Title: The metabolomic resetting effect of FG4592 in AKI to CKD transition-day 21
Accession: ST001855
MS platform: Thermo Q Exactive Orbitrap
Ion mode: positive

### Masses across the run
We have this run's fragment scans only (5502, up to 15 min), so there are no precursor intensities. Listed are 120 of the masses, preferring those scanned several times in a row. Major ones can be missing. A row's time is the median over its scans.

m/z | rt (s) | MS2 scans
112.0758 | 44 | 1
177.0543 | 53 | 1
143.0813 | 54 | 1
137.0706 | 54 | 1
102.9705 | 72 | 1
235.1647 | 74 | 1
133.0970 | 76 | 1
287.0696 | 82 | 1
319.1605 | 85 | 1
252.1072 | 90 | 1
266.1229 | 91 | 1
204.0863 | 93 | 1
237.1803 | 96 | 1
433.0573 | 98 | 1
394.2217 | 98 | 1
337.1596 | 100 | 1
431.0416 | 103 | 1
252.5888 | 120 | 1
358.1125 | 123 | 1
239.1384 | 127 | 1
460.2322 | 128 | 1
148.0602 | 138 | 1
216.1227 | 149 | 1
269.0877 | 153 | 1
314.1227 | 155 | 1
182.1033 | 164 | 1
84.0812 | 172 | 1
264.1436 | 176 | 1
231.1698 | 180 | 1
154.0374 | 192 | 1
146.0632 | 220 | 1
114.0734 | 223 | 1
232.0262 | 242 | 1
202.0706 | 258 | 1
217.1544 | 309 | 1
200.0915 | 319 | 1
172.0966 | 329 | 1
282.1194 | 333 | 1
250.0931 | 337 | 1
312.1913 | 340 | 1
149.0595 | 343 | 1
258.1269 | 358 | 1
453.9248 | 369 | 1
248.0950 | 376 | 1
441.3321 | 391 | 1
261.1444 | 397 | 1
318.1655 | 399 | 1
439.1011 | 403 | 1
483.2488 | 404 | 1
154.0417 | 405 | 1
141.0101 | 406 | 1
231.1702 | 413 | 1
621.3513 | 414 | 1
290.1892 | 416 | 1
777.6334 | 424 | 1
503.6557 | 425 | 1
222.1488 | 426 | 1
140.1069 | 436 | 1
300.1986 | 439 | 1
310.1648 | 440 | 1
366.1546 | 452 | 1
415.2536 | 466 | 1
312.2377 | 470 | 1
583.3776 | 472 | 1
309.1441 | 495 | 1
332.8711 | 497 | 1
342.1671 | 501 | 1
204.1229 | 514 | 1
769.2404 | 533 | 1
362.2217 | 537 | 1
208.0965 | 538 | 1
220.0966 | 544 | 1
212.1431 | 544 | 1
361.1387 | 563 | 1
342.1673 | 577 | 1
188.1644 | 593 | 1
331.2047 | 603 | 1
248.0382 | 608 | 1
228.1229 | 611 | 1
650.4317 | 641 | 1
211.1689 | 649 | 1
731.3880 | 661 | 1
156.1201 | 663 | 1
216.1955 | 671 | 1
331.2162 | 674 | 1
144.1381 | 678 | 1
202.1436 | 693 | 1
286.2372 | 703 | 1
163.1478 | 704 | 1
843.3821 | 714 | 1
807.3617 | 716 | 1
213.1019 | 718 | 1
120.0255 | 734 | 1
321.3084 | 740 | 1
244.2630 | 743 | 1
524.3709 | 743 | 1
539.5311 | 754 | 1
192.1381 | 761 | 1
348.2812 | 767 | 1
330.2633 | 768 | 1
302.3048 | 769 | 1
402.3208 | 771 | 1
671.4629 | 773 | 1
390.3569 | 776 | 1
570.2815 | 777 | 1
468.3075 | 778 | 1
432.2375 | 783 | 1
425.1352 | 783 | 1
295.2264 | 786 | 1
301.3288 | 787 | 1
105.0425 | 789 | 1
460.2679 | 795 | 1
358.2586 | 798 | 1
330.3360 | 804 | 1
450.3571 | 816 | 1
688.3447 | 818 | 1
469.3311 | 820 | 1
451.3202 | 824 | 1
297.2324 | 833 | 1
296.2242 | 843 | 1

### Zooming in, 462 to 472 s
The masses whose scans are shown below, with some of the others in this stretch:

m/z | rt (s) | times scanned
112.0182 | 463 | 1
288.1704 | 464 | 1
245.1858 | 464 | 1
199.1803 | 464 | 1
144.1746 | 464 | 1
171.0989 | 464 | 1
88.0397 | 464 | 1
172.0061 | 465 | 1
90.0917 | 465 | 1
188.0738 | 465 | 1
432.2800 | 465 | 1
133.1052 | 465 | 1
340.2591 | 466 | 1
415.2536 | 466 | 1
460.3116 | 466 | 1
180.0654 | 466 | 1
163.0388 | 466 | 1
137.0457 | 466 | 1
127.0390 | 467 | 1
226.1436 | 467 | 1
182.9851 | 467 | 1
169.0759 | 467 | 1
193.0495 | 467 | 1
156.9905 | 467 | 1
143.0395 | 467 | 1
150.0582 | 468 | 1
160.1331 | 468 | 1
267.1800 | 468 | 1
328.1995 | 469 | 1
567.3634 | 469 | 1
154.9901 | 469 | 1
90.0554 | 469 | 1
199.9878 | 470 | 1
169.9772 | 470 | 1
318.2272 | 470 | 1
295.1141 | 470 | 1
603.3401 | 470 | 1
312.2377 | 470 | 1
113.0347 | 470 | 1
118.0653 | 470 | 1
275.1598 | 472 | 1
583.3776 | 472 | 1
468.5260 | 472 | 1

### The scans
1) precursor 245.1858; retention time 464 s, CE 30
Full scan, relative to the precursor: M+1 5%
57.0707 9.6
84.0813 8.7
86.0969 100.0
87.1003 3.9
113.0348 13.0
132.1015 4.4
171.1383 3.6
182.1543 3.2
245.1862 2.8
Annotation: Fragment formulas: 113.0348 C4H5N2O2+, 86.0969 C5H12N+, 84.0813 C5H10N+, 57.0707 C4H9+. Likely formula C12H24N2O3 ([M+H]+, ion C12H25N2O3+). Estimated probability 0.95. Likely class: Carboxylic acids and derivatives.
Candidates for C12H24N2O3 [M+H]+, with the chance of each:
Isoleucylisoleucine, CCC(C)C(N)C(=O)NC(C(=O)O)C(C)CC 0.06
Leucylleucine, CC(C)CC(N)C(=O)NC(CC(C)C)C(=O)O 0.05
H-Leu-Ile-OH, CCC(C)C(NC(=O)C(N)CC(C)C)C(=O)O 0.05
H-Ile-Leu-OH, CCC(C)C(N)C(=O)NC(CC(C)C)C(=O)O 0.04
none of these 0.80

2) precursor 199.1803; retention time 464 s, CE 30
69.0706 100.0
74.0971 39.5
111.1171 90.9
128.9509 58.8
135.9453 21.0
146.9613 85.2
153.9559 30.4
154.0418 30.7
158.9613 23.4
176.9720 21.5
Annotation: Assigned ions: 111.1171 C8H15+, 74.0971 C4H12N+, 69.0706 C5H9+. Likely formula C11H22N2O ([M+H]+, ion C11H23N2O+). Some main peaks are unassigned, so the spectrum may be mixed. The spectrum may be mixed.

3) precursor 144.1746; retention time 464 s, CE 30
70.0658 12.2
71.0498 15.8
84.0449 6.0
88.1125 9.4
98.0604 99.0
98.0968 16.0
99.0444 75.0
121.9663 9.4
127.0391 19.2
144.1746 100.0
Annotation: Best ion formula, uncertain: C9H22N+. Some main peaks are unassigned, so the spectrum may be mixed. The spectrum may be mixed.

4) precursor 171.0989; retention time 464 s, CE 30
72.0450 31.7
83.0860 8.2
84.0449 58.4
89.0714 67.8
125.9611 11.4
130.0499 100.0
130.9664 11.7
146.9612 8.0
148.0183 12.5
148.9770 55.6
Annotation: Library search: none. No confident formula. The spectrum may be mixed.

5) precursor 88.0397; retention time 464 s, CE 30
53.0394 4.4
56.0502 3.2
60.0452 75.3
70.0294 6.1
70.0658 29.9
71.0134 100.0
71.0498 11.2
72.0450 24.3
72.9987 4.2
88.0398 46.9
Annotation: Peaks explained: 71.0134 C3H3O2+, 70.0294 C3H4NO+, 60.0452 C2H6NO+. Likely formula C3H5NO2 ([M+H]+, ion C3H6NO2+). Estimated probability 0.78. The spectrum may be mixed.
Candidates for C3H5NO2 [M+H]+, with the chance of each:
3-oxopropanamide, NC(=O)CC=O 0.26
none of these 0.74

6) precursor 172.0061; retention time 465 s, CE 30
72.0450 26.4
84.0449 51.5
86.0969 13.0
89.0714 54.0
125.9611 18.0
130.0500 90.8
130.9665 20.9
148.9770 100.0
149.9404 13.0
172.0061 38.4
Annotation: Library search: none. No confident formula. Small ions: 84.0449 C4H6NO+. Possible markers: 84.0449 (glutamate or glutamine fragment). The spectrum may be mixed.

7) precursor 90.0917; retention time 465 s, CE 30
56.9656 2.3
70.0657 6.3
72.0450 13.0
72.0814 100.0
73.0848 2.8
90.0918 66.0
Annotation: [M+H]+ of C4H11NO; a weak lead is Dimethylethanolamine, CN(C)CCO or something close to it. Estimated probability 0.50. Likely class: Organonitrogen compounds. The spectrum may be mixed.
Candidates for C4H11NO [M+H]+, with the chance of each:
Dimethylethanolamine, CN(C)CCO 0.47
none of these 0.53

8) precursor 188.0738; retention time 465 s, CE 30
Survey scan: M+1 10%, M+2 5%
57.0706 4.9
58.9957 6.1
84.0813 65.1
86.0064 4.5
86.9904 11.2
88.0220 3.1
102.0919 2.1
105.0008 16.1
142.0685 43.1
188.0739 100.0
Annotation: Assigned product ions: 142.0685 C7H12NS+, 84.0813 C5H10N+. Composition C8H14NO2S+; not identified further. Estimated probability 0.98. Likely class: Carboxylic acids and derivatives.

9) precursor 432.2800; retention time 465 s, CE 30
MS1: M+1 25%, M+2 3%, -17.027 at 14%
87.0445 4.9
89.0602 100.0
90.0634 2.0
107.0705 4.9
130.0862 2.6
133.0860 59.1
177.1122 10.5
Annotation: Peaks explained: 177.1122 C8H17O4+, 133.0860 C6H13O3+, 107.0705 C4H11O3+, 89.0602 C4H9O2+. Likely Nonaethylene glycol, OCCOCCOCCOCCOCCOCCOCCOCCOCCO (C18H38O10, [M+NH4]+). Estimated probability 0.87. Likely class: Organooxygen compounds.
Candidates for C18H38O10 [M+NH4]+, with the chance of each:
Nonaethylene glycol, OCCOCCOCCOCCOCCOCCOCCOCCOCCO 0.87
none of these 0.13

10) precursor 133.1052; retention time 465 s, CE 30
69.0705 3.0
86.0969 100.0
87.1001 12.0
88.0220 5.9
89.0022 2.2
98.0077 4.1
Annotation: [M+H]+ of C6H13NO2; a weak lead is Leucine, CC(C)CC(N)C(=O)O or something close to it. Estimated probability 0.59. Likely class: Carboxylic acids and derivatives. What was isolated is the M+1 isotope of that ion.

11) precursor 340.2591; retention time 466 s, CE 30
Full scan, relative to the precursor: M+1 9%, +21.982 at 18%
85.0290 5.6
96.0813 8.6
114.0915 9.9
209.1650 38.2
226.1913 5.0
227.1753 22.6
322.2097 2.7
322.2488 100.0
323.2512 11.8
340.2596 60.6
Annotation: Assigned product ions: 322.2488 C18H32N3O2+, 227.1753 C12H23N2O2+, 209.1650 C12H21N2O+, 114.0915 C6H12NO+. Likely O=C1CCCCCNC(=O)CCCCCNC(=O)CCCCCN1 (C18H33N3O3, [M+H]+). Estimated probability 0.75. Likely class: Lactams.
Candidates for C18H33N3O3 [M+H]+, with the chance of each:
O=C1CCCCCNC(=O)CCCCCNC(=O)CCCCCN1 0.75
none of these 0.25

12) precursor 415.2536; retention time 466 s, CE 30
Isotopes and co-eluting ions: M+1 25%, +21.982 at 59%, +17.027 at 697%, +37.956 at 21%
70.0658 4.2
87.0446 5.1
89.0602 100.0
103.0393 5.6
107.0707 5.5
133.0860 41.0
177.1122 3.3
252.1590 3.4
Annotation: Comes out with scan 9, and the two masses fit one molecule, C18H38O10, as [M+NH4]+ there and [M+H]+ here. Fragment formulas: 133.0860 C6H13O3+, 103.0393 C4H7O3+, 89.0602 C4H9O2+. Nonaethylene glycol, OCCOCCOCCOCCOCCOCCOCCOCCOCCO; C18H38O10, [M+H]+. No standard was run. Estimated probability 0.92. Likely class: Organooxygen compounds.
Candidates for C18H38O10 [M+H]+, with the chance of each:
Nonaethylene glycol, OCCOCCOCCOCCOCCOCCOCCOCCOCCO 0.92
none of these 0.08

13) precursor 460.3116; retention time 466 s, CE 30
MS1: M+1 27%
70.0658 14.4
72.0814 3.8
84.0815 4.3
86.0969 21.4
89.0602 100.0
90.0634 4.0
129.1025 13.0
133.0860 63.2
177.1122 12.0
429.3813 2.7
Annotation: Assigned ions: 177.1122 C8H17O4+, 133.0860 C6H13O3+, 89.0602 C4H9O2+. Best ion formula, uncertain: C20H46NO10+. Estimated probability 0.88.

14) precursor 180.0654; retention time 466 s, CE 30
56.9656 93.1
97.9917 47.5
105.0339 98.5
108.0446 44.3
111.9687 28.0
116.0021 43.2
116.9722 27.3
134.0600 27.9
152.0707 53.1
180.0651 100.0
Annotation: Assigned ions: 152.0707 C8H10NO2+, 108.0446 C6H6NO+, 105.0339 C7H5O+. Likely formula C9H9NO3 ([M+H]+, ion C9H10NO3+). The spectrum may be mixed.

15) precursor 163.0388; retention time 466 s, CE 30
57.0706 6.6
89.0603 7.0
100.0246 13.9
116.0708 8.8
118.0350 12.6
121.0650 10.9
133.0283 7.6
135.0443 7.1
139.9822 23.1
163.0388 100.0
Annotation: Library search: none. No confident formula. Precursor loses CO to 135.0443, CH2O to 133.0283. Small ions: 116.0708 C5H10NO2+, 89.0603 C4H9O2+. Possible markers: 89.0603 (polyethylene glycol unit). The spectrum may be mixed.

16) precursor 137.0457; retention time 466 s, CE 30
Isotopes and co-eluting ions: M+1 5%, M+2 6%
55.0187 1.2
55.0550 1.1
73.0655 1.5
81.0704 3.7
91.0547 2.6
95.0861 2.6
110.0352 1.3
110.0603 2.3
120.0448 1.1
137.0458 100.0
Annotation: Fragments: 110.0352 C4H4N3O+, 55.0187 C3H3O+. Composition C5H5N4O+; not identified further.

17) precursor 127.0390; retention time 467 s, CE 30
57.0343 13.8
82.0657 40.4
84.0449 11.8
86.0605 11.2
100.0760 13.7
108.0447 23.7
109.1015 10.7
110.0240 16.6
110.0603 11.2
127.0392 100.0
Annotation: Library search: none. No confident formula. The spectrum may be mixed.

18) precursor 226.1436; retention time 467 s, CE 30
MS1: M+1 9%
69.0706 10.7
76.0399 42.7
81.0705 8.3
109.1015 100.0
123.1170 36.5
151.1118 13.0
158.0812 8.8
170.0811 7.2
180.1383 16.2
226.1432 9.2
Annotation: Peaks explained: 109.1015 C8H13+, 76.0399 C2H6NO2+. Composition C12H20NO3+; not identified further. Estimated probability 1.00. Likely class: Carboxylic acids and derivatives.

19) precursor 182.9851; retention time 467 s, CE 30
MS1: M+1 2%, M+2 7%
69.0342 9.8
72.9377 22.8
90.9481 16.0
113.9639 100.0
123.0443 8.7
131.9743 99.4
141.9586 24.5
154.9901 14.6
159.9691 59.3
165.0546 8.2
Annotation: Reads as inorganic or metal-containing ion. Estimated probability 0.80.

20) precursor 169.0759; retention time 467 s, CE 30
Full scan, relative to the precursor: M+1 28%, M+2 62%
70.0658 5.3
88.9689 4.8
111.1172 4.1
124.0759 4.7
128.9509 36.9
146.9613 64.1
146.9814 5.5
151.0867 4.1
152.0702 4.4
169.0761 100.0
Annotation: Best ion formula, uncertain: C11H9N2+. The call may need more than this one scan.

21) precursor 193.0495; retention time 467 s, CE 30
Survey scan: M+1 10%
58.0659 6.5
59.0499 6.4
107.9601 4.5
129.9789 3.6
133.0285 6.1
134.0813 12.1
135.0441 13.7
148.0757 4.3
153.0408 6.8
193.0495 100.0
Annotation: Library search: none. No confident formula. Precursor loses C2H4O2 to 133.0285.

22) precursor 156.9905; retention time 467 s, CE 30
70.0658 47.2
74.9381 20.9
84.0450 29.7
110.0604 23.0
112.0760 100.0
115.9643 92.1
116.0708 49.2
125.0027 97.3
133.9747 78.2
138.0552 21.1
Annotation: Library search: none. No confident formula.

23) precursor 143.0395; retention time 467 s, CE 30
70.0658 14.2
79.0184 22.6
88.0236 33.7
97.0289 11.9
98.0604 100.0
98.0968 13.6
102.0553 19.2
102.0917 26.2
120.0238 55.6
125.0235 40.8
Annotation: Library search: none. No confident formula. Small ions: 98.0604 C5H8NO+, 70.0658 C4H8N+. The spectrum may be mixed.

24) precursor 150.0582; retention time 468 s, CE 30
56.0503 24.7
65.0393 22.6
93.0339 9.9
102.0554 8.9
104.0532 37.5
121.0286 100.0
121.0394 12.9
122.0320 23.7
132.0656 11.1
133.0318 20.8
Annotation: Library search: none. No confident formula. Precursor loses CH2O2 to 104.0532. Small ions: 102.0554 C4H8NO2+. The spectrum may be mixed.

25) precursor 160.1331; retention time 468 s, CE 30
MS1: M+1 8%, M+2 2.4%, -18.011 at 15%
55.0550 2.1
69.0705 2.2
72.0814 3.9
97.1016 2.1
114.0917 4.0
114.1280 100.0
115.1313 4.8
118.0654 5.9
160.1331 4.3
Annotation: Fragments: 114.1280 C7H16N+, 69.0705 C5H9+, 55.0550 C4H7+. C8H17NO2, seen as [M+H]+. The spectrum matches 2-aminooctanoic acid, CCCCCCC(N)C(=O)O (MSI level 2). The isomer CCCNC(C(=O)O)C(C)C fits about as well. (Carboxylic acids and derivatives)

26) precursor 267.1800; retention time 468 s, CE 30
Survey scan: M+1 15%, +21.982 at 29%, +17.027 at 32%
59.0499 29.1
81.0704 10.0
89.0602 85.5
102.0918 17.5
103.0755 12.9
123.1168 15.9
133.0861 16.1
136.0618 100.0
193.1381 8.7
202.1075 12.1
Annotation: Peaks explained: 133.0861 C6H13O3+, 89.0602 C4H9O2+, 59.0499 C3H7O+. Likely formula C12H26O6 ([M+H]+, ion C12H27O6+). Estimated probability 0.97. Likely class: Organooxygen compounds.

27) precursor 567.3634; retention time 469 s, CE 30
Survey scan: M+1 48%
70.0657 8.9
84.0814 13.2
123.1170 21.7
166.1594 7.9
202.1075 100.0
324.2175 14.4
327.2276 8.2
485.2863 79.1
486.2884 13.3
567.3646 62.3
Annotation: Fragments: 485.2863 C24H41N2O8+, 202.1075 C9H16NO4+, 123.1170 C9H15+. Likely formula C30H50N2O8 ([M+H]+, ion C30H51N2O8+). Estimated probability 0.73.

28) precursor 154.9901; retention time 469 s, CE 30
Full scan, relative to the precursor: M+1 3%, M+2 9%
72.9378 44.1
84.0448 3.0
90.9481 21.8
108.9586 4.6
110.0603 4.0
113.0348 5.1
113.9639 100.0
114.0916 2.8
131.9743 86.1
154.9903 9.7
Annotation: Reads as inorganic or metal-containing ion. Estimated probability 0.80.

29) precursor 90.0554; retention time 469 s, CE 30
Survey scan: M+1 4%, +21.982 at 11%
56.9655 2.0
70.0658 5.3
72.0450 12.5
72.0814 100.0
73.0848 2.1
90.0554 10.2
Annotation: Composition C3H8NO2+; not identified further. Some main peaks are unassigned, so the spectrum may be mixed.

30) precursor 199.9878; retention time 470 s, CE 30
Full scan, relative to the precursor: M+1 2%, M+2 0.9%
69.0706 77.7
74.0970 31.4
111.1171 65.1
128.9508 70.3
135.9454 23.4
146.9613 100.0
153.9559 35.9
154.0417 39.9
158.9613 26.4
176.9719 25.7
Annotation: Likely iron adduct ion: FeC5H8N2O3+. Estimated probability 0.96.

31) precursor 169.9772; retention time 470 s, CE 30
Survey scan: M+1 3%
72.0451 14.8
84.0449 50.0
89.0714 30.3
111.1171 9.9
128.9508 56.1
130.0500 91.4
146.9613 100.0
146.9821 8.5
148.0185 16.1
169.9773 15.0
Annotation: Likely iron adduct ion: FeC4H6N2O2+. Estimated probability 0.97.

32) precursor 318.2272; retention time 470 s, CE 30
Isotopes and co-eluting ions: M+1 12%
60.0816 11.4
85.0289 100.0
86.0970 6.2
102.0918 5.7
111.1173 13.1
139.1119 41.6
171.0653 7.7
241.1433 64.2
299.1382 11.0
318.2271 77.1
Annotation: Assigned product ions: 241.1433 C13H21O4+, 139.1119 C9H15O+, 111.1173 C8H15+, 85.0289 C4H5O2+. Lipid: CAR 9:0;O (C16H31NO5, [M+H]+).

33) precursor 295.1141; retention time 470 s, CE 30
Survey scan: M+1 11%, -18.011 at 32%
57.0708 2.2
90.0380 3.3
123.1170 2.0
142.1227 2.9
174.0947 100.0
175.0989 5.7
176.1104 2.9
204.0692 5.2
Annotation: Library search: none. Tentative formulas, best first: C11H23N2O3S2+, score 0.64. Top candidate: [M+H]+ of C11H22N2O3S2. Assuming C11H23N2O3S2+: peaks explained: 204.0692 C8H14NO3S+, 174.0947 C8H16NOS+.

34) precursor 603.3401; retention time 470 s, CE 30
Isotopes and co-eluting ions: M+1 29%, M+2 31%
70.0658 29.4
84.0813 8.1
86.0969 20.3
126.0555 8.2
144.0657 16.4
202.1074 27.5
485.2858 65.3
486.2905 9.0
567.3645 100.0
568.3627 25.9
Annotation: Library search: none. No confident formula. Precursor loses HCl to 567.3645. Small ions: 144.0657 C6H10NO3+, 126.0555 C6H8NO2+, 86.0969 C5H12N+, 84.0813 C5H10N+, 70.0658 C4H8N+. Possible markers: 86.0969 (leucine or isoleucine immonium), 70.0658 (proline immonium).

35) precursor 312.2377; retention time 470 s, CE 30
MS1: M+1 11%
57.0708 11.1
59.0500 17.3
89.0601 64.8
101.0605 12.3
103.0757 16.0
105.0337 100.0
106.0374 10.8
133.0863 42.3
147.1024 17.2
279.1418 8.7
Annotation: Assigned product ions: 105.0337 C7H5O+, 89.0601 C4H9O2+. Best ion formula, uncertain: C14H34NO6+. Estimated probability 0.61.

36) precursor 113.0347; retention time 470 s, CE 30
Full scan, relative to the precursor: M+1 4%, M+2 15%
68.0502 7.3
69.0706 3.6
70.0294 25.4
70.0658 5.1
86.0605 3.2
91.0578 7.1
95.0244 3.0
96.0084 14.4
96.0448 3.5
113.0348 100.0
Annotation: Peaks explained: 96.0084 C4H2NO2+, 95.0244 C4H3N2O+, 70.0294 C3H4NO+. [M+H]+ of C4H4N2O2; best candidate, uncertain: Uracil, O=c1cc[nH]c(=O)[nH]1. Estimated probability 0.56.
Candidates for C4H4N2O2 [M+H]+, with the chance of each:
Uracil, O=c1cc[nH]c(=O)[nH]1 0.56
none of these 0.44

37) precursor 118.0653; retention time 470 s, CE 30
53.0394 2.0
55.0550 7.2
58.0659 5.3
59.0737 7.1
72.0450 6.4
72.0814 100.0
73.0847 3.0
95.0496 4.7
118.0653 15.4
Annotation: Best ion formula, uncertain: C8H8N+. The spectrum may be mixed.

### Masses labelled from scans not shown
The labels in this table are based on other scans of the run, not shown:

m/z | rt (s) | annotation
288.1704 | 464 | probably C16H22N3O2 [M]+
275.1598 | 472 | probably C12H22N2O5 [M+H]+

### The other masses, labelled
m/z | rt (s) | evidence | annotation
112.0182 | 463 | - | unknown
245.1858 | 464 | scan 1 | probably C12H24N2O3 [M+H]+
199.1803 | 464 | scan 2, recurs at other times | probably C11H22N2O [M+H]+ (the spectrum may be mixed) (perhaps background, or a peak's tail)
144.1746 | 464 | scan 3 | tentatively C9H22N+ (the spectrum may be mixed)
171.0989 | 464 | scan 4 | unknown
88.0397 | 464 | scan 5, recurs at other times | probably C3H5NO2 [M+H]+ (the spectrum may be mixed) (perhaps background, or a peak's tail)
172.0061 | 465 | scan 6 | unknown
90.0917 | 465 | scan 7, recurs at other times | tentatively Dimethylethanolamine or an isomer, C4H11NO [M+H]+ (the spectrum may be mixed) (perhaps background, or a peak's tail)
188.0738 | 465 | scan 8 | C8H14NO2S+
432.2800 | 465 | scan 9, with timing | probably [M+NH4]+ of the molecule that gives 415.2536 (Nonaethylene glycol), usually a lab contaminant
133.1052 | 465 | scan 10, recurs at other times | perhaps an isotope peak of C6H14NO2+ (perhaps background, or a peak's tail)
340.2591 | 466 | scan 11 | likely O=C1CCCCCNC(=O)CCCCCNC(=O)CCCCCN1, C18H33N3O3 [M+H]+, usually a lab contaminant
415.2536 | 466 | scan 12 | Nonaethylene glycol, C18H38O10 [M+H]+, usually a lab contaminant
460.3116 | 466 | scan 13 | tentatively C20H46NO10+
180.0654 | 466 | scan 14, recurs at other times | probably C9H9NO3 [M+H]+ (the spectrum may be mixed) (perhaps background, or a peak's tail)
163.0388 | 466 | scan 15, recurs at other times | unknown (perhaps background, or a peak's tail)
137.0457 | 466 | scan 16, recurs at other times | probably C5H5N4O+ (perhaps background, or a peak's tail)
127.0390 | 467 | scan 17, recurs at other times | unknown (perhaps background, or a peak's tail)
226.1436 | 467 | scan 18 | C12H20NO3+
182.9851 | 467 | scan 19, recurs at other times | probably an inorganic or metal-containing ion (perhaps background, or a peak's tail)
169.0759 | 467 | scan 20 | tentatively C11H9N2+
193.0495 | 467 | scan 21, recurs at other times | unknown (perhaps background, or a peak's tail)
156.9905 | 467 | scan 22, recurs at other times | unknown (perhaps background, or a peak's tail)
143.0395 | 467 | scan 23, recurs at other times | unknown (perhaps background, or a peak's tail)
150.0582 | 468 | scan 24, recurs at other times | unknown (perhaps background, or a peak's tail)
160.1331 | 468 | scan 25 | putatively 2-aminooctanoic acid or an isomer, C8H17NO2 [M+H]+
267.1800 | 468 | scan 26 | probably C12H26O6 [M+H]+
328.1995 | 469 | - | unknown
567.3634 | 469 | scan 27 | probably C30H50N2O8 [M+H]+
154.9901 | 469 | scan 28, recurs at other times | probably an inorganic or metal-containing ion (perhaps background, or a peak's tail)
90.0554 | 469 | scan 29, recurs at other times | probably C3H8NO2+ (the spectrum may be mixed) (perhaps background, or a peak's tail)
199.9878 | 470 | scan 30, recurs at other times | probably an iron adduct ion (perhaps background, or a peak's tail)
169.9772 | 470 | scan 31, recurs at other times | probably an iron adduct ion (perhaps background, or a peak's tail)
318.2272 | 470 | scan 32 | CAR 9:0;O, C16H31NO5 [M+H]+
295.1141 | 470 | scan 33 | unknown
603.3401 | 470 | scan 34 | unknown
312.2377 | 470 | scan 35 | tentatively C14H34NO6+
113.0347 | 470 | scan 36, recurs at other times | tentatively Uracil, C4H4N2O2 [M+H]+ (perhaps background, or a peak's tail)
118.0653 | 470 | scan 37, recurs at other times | tentatively C8H8N+ (the spectrum may be mixed) (perhaps background, or a peak's tail)
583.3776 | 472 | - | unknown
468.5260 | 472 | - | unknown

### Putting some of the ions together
- At 466 s, 2 masses probably come from one molecule, Nonaethylene glycol (C18H38O10), usually a lab contaminant: 415.2536 [M+H]+ and 432.2800 [M+NH4]+.